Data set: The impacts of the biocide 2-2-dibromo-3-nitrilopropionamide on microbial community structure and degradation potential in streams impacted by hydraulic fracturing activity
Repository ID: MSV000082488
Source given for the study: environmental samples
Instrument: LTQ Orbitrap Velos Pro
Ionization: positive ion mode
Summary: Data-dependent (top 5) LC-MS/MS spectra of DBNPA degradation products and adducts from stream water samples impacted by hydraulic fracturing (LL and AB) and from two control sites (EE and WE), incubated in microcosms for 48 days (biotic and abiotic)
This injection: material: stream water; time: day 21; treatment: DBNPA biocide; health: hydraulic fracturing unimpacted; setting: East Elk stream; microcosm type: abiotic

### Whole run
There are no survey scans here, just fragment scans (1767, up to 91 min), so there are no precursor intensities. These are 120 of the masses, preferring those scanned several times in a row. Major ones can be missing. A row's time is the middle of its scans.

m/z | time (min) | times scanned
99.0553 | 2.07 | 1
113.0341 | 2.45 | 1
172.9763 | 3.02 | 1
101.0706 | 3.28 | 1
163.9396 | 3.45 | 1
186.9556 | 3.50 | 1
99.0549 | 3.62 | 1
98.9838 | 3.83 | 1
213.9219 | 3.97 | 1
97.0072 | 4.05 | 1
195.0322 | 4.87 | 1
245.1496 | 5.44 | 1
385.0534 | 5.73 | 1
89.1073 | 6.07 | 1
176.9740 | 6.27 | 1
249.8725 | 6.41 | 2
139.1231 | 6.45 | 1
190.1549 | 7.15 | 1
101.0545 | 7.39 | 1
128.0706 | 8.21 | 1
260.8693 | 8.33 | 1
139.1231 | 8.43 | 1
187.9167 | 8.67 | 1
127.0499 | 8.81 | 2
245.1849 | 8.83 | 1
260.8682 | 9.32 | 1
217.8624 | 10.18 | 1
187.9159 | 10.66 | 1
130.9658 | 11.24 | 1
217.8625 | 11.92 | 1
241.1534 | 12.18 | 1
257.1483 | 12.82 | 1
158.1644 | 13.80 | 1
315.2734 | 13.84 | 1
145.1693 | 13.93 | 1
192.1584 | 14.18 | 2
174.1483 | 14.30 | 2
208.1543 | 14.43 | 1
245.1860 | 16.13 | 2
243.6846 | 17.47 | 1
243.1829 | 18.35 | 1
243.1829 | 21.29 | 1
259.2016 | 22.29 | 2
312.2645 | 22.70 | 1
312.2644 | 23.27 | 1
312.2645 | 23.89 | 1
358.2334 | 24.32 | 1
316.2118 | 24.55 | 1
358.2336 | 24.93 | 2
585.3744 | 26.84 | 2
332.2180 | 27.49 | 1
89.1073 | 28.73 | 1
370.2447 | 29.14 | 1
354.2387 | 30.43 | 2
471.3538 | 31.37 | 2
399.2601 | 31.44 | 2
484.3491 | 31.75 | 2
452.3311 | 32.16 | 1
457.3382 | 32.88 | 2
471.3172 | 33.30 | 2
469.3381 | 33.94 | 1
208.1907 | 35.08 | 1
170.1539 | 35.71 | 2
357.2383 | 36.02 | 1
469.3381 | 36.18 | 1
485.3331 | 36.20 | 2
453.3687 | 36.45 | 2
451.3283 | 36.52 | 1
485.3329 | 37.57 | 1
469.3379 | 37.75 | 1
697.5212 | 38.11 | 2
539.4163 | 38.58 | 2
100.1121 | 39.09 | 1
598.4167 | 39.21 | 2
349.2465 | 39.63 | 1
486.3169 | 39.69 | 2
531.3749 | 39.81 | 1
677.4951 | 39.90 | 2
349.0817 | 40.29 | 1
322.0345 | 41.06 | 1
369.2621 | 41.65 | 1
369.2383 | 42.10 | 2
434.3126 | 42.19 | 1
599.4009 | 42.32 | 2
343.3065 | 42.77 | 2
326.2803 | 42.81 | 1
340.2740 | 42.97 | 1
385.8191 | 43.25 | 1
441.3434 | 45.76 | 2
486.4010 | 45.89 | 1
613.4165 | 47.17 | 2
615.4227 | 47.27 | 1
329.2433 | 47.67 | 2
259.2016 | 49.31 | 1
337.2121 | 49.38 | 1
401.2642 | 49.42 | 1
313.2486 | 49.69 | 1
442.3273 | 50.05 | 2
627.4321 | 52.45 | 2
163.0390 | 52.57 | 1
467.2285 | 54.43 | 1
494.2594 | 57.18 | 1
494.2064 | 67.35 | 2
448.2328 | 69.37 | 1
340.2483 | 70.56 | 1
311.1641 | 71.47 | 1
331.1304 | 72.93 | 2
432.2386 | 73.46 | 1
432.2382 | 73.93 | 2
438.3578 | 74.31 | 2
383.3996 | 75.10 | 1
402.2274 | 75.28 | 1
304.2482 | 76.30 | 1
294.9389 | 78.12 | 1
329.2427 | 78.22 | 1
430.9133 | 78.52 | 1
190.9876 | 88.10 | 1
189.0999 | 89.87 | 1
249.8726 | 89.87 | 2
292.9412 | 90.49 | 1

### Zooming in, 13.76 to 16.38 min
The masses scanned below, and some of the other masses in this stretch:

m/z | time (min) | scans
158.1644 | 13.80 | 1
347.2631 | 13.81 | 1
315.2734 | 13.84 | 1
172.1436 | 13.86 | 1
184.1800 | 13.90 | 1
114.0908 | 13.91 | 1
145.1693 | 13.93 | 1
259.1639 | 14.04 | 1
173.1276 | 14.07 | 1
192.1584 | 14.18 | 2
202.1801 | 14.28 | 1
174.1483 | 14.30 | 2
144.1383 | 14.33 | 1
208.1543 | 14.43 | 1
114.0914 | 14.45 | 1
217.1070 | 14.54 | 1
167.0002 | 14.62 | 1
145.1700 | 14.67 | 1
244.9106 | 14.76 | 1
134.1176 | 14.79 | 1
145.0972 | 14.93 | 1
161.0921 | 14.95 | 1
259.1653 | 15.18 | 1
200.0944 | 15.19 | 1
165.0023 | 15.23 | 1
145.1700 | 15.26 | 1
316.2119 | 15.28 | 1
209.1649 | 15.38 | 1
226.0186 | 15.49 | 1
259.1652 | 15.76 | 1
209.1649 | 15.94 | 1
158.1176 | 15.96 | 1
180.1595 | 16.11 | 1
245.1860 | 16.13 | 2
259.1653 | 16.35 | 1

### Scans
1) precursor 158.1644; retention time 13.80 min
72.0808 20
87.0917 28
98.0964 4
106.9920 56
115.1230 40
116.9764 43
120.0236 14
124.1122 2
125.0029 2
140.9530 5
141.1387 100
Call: Ion C8H20N3+, likely [M+H]+ of C8H19N3; structure open.
Peak assignments: m/z 72.0808 C4H10N+ (C4H10N2 lost); m/z 87.0917 C4H11N2+ (C4H9N lost); m/z 98.0964 C6H12N+ (C2H8N2 lost); m/z 115.1230 C6H15N2+ (C2H5N lost); m/z 141.1387 C8H17N2+ (NH3 lost)
Chance of each structure for C8H19N3 [M+H]+: 1,4,7-Triazacycloundecane, C1CCNCCNCCNC1 9%; N=CCCCNCCCCN (in silico) 5%; other 86%

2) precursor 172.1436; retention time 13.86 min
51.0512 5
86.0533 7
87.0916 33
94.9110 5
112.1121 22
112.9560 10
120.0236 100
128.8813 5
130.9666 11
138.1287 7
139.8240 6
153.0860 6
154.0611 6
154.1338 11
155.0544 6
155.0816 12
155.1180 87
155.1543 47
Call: Mass differences fit NH3 to 155.1180, H2O to 154.1338.

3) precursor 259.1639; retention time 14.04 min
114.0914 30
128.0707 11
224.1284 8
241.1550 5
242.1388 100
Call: Ion C12H23N2O4+, likely [M+H]+ of C12H22N2O4; structure open.
Peak assignments: m/z 114.0914 C6H12NO+ (C6H11NO3 lost); m/z 128.0707 C6H10NO2+ (C6H13NO2 lost); m/z 224.1284 C12H18NO3+ (H2O + NH3 lost); m/z 241.1550 C12H21N2O3+ (H2O lost); m/z 242.1388 C12H20NO4+ (NH3 lost)
Chance of each structure for C12H22N2O4 [M+H]+: NC(=O)CCCCC(=O)NCCCCCC(=O)O (in silico) 12%; other 88%

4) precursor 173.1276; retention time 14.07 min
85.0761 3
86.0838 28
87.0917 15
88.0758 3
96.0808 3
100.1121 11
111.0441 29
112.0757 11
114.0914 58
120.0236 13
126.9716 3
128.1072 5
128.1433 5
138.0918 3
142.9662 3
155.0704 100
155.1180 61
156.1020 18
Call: Ion C8H17N2O2+, likely [M+H]+ of C8H16N2O2; structure open.
Peak assignments: m/z 87.0917 C4H11N2+ (C4H6O2 lost); m/z 100.1121 C6H14N+ (C2H3NO2 lost); m/z 112.0757 C6H10NO+ (C2H7NO lost); m/z 114.0914 C6H12NO+ (C2H5NO lost); m/z 128.1072 C7H14NO+ (CH3NO lost); m/z 155.1180 C8H15N2O+ (H2O lost); m/z 156.1020 C8H14NO2+ (NH3 lost)

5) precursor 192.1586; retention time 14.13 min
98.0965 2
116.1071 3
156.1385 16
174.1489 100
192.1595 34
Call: Tentatively Triisopropanolamine, CC(O)CN(CC(C)O)CC(C)O or a related isomer (C9H21NO3, [M+H]+).
Peak assignments: m/z 156.1385 C9H18NO+ (2 H2O lost); m/z 174.1489 C9H20NO2+ (H2O lost); m/z 192.1595 C9H22NO3+ precursor
Chance of each structure for C9H21NO3 [M+H]+: Triisopropanolamine, CC(O)CN(CC(C)O)CC(C)O 26%; other 74%

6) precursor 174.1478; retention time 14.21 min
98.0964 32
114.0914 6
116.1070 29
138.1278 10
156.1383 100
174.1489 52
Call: Ion C9H20NO2+, likely [M+H]+ of C9H19NO2; structure open.
Peak assignments: m/z 98.0964 C6H12N+ (C3H8O2 lost); m/z 114.0914 C6H12NO+ (C3H8O lost); m/z 116.1070 C6H14NO+ (C3H6O lost); m/z 138.1278 C9H16N+ (2 H2O lost); m/z 156.1383 C9H18NO+ (H2O lost); m/z 174.1489 C9H20NO2+ precursor

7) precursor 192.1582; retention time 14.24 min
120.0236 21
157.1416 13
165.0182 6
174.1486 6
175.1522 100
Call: Ion formula probably C9H22NO3+. This scan alone may not settle the call. Much of the strong signal is not assigned to this ion.

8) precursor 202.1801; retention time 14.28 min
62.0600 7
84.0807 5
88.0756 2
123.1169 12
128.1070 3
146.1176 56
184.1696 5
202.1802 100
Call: Tentatively 4-Hydroxy-1-(2-hydroxyethyl)-2,2,6,6-tetramethylpiperidine, CC1(C)CC(O)CC(C)(C)N1CCO or a related isomer (C11H23NO2, [M+H]+).
Peak assignments: m/z 62.0600 C2H8NO+ (C9H16O lost); m/z 84.0807 C5H10N+ (C6H14O2 lost); m/z 123.1169 C9H15+; m/z 128.1070 C7H14NO+ (C4H10O lost); m/z 146.1176 C7H16NO2+ (C4H8 lost); m/z 184.1696 C11H22NO+ (H2O lost); m/z 202.1802 C11H24NO2+ precursor
Chance of each structure for C11H23NO2 [M+H]+: 4-Hydroxy-1-(2-hydroxyethyl)-2,2,6,6-tetramethylpiperidine, CC1(C)CC(O)CC(C)(C)N1CCO 36%; 1-(1-hydroxyethyl)-2,2,6,6-tetramethylpiperidin-4-ol, CC(O)N1C(C)(C)CC(O)CC1(C)C 6%; 1-(2-hydroxyethyl)-2,2,5,5-tetramethylpiperidin-4-ol, CC1(C)CN(CCO)C(C)(C)CC1O 5%; other 53%

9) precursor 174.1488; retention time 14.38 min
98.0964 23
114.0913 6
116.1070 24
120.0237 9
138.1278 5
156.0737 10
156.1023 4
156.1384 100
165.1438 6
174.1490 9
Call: Ion C9H20NO2+, likely [M+H]+ of C9H19NO2; structure open.
Peak assignments: m/z 98.0964 C6H12N+ (C3H8O2 lost); m/z 114.0913 C6H12NO+ (C3H8O lost); m/z 116.1070 C6H14NO+ (C3H6O lost); m/z 138.1278 C9H16N+ (2 H2O lost); m/z 156.1384 C9H18NO+ (H2O lost); m/z 174.1490 C9H20NO2+ precursor

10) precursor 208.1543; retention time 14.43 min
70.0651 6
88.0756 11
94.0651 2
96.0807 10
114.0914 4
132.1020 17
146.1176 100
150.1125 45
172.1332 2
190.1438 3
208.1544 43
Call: The ion is C9H22NO4+.
Peak assignments: m/z 70.0651 C4H8N+; m/z 88.0756 C4H10NO+ (C5H12O3 lost); m/z 96.0807 C6H10N+; m/z 114.0914 C6H12NO+; m/z 132.1020 C6H14NO2+ (C3H8O2 lost); m/z 146.1176 C7H16NO2+ (C2H6O2 lost); m/z 150.1125 C6H16NO3+ (C3H6O lost); m/z 208.1544 C9H22NO4+ precursor

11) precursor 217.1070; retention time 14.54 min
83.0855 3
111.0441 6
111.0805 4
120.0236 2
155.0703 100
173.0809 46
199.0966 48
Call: Ion formula probably C10H17O5+. This spectrum alone may not be enough to confirm it.
Peak assignments: m/z 111.0441 C6H7O2+ (C4H10O3 lost); m/z 155.0703 C8H11O3+ (C2H6O2 lost); m/z 173.0809 C8H13O4+ (C2H4O lost); m/z 199.0966 C10H15O4+ (H2O lost)
Chance of each structure: bis(2-hydroxyethyl) hexanedioate, O=C(CCCCC(=O)OCCO)OCCO as [M+H-H2O]+ 10%; Lactone G (AA-DEG), O=C1CCCCC(=O)OCCOCCO1 as [M+H]+ 10%; 6-[2-(2-hydroxyethoxy)ethoxy]-6-oxohexanoic acid, O=C(O)CCCCC(=O)OCCOCCO as [M+H-H2O]+ 7%; other 73%

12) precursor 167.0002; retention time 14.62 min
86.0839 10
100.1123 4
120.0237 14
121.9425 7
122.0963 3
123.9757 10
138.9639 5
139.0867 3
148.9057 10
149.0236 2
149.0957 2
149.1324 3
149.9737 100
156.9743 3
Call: Formula candidates: C7H4ClN2O+, score 0.35. Mass differences fit NH3 to 149.9737.

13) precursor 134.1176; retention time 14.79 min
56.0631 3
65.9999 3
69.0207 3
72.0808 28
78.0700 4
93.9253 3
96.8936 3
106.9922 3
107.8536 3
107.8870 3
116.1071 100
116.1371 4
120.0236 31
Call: Ion formula probably C6H16NO2+. This spectrum alone may not be enough to confirm it.
Peak assignments: m/z 72.0808 C4H10N+ (C2H6O2 lost); m/z 116.1071 C6H14NO+ (H2O lost)

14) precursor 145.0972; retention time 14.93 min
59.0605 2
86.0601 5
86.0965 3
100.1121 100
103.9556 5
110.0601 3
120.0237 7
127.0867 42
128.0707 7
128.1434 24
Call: The ion is C6H13N2O2+. This scan alone may not settle the call. Much of the strong signal is not assigned to this ion.

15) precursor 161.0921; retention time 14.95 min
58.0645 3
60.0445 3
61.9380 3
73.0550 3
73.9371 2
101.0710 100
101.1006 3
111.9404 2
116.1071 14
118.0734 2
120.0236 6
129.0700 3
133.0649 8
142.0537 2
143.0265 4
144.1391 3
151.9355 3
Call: Ion C6H13N2O3+, likely [M+H]+ of C6H12N2O3; structure open.
Peak assignments: m/z 101.0710 C4H9N2O+ (C2H4O2 lost)

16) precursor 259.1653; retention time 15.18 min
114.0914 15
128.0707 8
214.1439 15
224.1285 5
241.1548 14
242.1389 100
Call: Ion C12H23N2O4+, likely [M+H]+ of C12H22N2O4; structure open.
Peak assignments: m/z 114.0914 C6H12NO+ (C6H11NO3 lost); m/z 128.0707 C6H10NO2+ (C6H13NO2 lost); m/z 214.1439 C11H20NO3+ (CH3NO lost); m/z 224.1285 C12H18NO3+ (H2O + NH3 lost); m/z 241.1548 C12H21N2O3+ (H2O lost); m/z 242.1389 C12H20NO4+ (NH3 lost)
Chance of each structure for C12H22N2O4 [M+H]+: NC(=O)CCCCC(=O)NCCCCCC(=O)O (in silico) 12%; other 88%

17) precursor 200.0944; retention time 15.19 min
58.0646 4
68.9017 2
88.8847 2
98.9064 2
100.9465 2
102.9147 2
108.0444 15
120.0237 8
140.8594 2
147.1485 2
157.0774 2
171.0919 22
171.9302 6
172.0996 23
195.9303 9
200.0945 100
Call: Mass differences fit CO to 172.0996.

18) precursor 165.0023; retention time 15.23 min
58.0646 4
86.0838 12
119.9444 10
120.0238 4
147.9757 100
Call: Ion formula probably C4H10BrN2+.
Peak assignments: m/z 119.9444 C2H3BrN+ (C2H7N lost); m/z 147.9757 C4H7BrN+ (NH3 lost)

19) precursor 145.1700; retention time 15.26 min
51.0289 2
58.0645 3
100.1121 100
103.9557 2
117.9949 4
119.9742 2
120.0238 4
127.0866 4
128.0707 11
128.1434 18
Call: Ion formula probably C8H21N2+. This spectrum alone may not be enough to confirm it.
Peak assignments: m/z 100.1121 C6H14N+ (C2H7N lost); m/z 128.1434 C8H18N+ (NH3 lost)

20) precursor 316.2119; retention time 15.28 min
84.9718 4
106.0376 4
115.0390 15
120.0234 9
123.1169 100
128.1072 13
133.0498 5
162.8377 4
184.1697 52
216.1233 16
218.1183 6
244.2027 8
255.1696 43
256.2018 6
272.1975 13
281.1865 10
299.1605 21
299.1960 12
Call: Tentatively COC(=O)CCC(=O)OCCN1C(C)(C)CC(O)CC1(C)C or a related isomer (C16H29NO5, [M+H]+).
Peak assignments: m/z 115.0390 C5H7O3+; m/z 123.1169 C9H15+ (C7H15NO5 lost); m/z 128.1072 C7H14NO+ (C9H16O4 lost); m/z 133.0498 C5H9O4+ (C11H21NO lost); m/z 184.1697 C11H22NO+ (C5H8O4 lost); m/z 216.1233 C10H18NO4+ (C6H12O lost); m/z 218.1183 C13H16NO2+
Chance of each structure for C16H29NO5 [M+H]+: COC(=O)CCC(=O)OCCN1C(C)(C)CC(O)CC1(C)C 19%; C=C(CC(=O)OC)OOCCN1C(C)(C)CC(O)CC1(C)C 3%; other 78%

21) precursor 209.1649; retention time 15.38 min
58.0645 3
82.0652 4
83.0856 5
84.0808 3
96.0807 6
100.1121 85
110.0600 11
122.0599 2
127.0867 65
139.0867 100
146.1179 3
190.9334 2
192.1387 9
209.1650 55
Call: Ion C12H21N2O+, likely [M+H]+ of C12H20N2O; structure open.
Peak assignments: m/z 82.0652 C5H8N+ (C7H13NO lost); m/z 83.0856 C6H11+ (C6H10N2O lost); m/z 96.0807 C6H10N+ (C6H11NO lost); m/z 100.1121 C6H14N+ (C6H7NO lost); m/z 110.0600 C6H8NO+ (C6H13N lost); m/z 127.0867 C6H11N2O+ (C6H10 lost); m/z 139.0867 C7H11N2O+ (C5H10 lost); m/z 192.1387 C12H18NO+ (NH3 lost); m/z 209.1650 C12H21N2O+ precursor

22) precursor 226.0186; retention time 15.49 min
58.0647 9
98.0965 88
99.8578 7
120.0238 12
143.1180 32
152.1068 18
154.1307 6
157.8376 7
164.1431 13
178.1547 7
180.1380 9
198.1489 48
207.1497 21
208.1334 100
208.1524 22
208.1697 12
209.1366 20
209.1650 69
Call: Unassigned.

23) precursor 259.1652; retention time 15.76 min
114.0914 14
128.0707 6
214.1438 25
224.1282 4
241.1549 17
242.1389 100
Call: Ion C12H23N2O4+, likely [M+H]+ of C12H22N2O4; structure open.
Peak assignments: m/z 114.0914 C6H12NO+ (C6H11NO3 lost); m/z 128.0707 C6H10NO2+ (C6H13NO2 lost); m/z 214.1438 C11H20NO3+ (CH3NO lost); m/z 241.1549 C12H21N2O3+ (H2O lost); m/z 242.1389 C12H20NO4+ (NH3 lost)
Chance of each structure for C12H22N2O4 [M+H]+: NC(=O)CCCCC(=O)NCCCCCC(=O)O (in silico) 12%; other 88%

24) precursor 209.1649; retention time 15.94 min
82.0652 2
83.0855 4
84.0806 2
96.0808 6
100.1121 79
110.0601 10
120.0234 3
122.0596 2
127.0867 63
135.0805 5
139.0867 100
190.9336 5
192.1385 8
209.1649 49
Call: Ion C12H21N2O+, likely [M+H]+ of C12H20N2O; structure open.
Peak assignments: m/z 83.0855 C6H11+ (C6H10N2O lost); m/z 96.0808 C6H10N+ (C6H11NO lost); m/z 100.1121 C6H14N+ (C6H7NO lost); m/z 110.0601 C6H8NO+ (C6H13N lost); m/z 127.0867 C6H11N2O+ (C6H10 lost); m/z 135.0805 C9H11O+ (C3H10N2 lost); m/z 139.0867 C7H11N2O+ (C5H10 lost); m/z 192.1385 C12H18NO+ (NH3 lost); m/z 209.1649 C12H21N2O+ precursor

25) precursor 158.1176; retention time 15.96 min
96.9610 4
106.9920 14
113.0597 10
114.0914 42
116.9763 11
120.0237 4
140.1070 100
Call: Ion formula probably C8H16NO2+. This spectrum alone may not be enough to confirm it.
Peak assignments: m/z 113.0597 C6H9O2+ (C2H7N lost); m/z 114.0914 C6H12NO+ (C2H4O lost); m/z 140.1070 C8H14NO+ (H2O lost)

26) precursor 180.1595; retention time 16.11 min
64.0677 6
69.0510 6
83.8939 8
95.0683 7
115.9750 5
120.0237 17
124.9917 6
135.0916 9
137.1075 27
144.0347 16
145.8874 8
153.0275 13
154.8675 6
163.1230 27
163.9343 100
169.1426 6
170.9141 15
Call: Unassigned.

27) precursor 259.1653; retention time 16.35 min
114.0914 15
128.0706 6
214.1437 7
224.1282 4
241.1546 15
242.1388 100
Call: Ion C12H23N2O4+, likely [M+H]+ of C12H22N2O4; structure open.
Peak assignments: m/z 114.0914 C6H12NO+ (C6H11NO3 lost); m/z 128.0706 C6H10NO2+ (C6H13NO2 lost); m/z 214.1437 C11H20NO3+ (CH3NO lost); m/z 224.1282 C12H18NO3+ (H2O + NH3 lost); m/z 241.1546 C12H21N2O3+ (H2O lost); m/z 242.1388 C12H20NO4+ (NH3 lost)
Chance of each structure for C12H22N2O4 [M+H]+: NC(=O)CCCCC(=O)NCCCCCC(=O)O (in silico) 12%; other 88%

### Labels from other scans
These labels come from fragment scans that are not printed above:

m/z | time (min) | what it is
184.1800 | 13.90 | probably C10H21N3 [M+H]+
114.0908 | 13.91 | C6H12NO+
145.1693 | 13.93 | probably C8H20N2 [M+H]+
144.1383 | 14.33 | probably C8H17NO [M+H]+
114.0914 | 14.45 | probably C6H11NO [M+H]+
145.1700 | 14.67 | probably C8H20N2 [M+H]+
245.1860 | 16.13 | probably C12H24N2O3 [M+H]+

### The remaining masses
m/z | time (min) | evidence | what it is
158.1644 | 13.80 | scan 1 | probably C8H19N3 [M+H]+
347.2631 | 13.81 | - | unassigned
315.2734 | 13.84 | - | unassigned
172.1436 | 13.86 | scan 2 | unassigned
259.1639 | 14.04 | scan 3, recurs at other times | probably C12H22N2O4 [M+H]+ (perhaps background, or a peak's tail)
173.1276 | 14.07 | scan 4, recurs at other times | probably C8H16N2O2 [M+H]+ (perhaps background, or a peak's tail)
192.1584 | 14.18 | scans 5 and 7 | tentatively Triisopropanolamine or an isomer, C9H21NO3 [M+H]+, usually a lab contaminant
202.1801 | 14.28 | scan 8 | tentatively 4-Hydroxy-1-(2-hydroxyethyl)-2,2,6,6-tetramethylpiperidine or an isomer, C11H23NO2 [M+H]+, usually a lab contaminant
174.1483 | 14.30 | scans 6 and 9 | probably C9H19NO2 [M+H]+
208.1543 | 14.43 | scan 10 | C9H22NO4+
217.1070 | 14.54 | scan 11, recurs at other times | tentatively C10H17O5+ (perhaps background, or a peak's tail)
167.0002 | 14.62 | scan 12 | unassigned
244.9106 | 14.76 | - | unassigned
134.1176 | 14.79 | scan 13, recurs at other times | tentatively C6H16NO2+ (perhaps background, or a peak's tail)
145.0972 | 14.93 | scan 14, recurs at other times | probably C6H13N2O2+ (the spectrum may be mixed) (perhaps background, or a peak's tail)
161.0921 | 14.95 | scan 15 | probably C6H12N2O3 [M+H]+
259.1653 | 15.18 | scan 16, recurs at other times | probably C12H22N2O4 [M+H]+ (perhaps background, or a peak's tail)
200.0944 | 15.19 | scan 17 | unassigned
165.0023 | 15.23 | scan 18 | tentatively C4H10BrN2+
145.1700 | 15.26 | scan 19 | tentatively C8H21N2+
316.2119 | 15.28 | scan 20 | tentatively COC(=O)CCC(=O)OCCN1C(C)(C)CC(O)CC1(C)C or an isomer, C16H29NO5 [M+H]+, usually a lab contaminant
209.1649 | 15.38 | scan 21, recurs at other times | probably C12H20N2O [M+H]+ (perhaps background, or a peak's tail)
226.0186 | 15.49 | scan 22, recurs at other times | unassigned (perhaps background, or a peak's tail)
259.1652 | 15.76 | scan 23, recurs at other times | probably C12H22N2O4 [M+H]+ (perhaps background, or a peak's tail)
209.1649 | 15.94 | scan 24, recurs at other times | probably C12H20N2O [M+H]+ (perhaps background, or a peak's tail)
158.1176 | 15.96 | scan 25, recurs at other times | tentatively C8H16NO2+ (perhaps background, or a peak's tail)
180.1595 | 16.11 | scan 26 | unassigned
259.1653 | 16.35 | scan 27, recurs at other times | probably C12H22N2O4 [M+H]+ (perhaps background, or a peak's tail)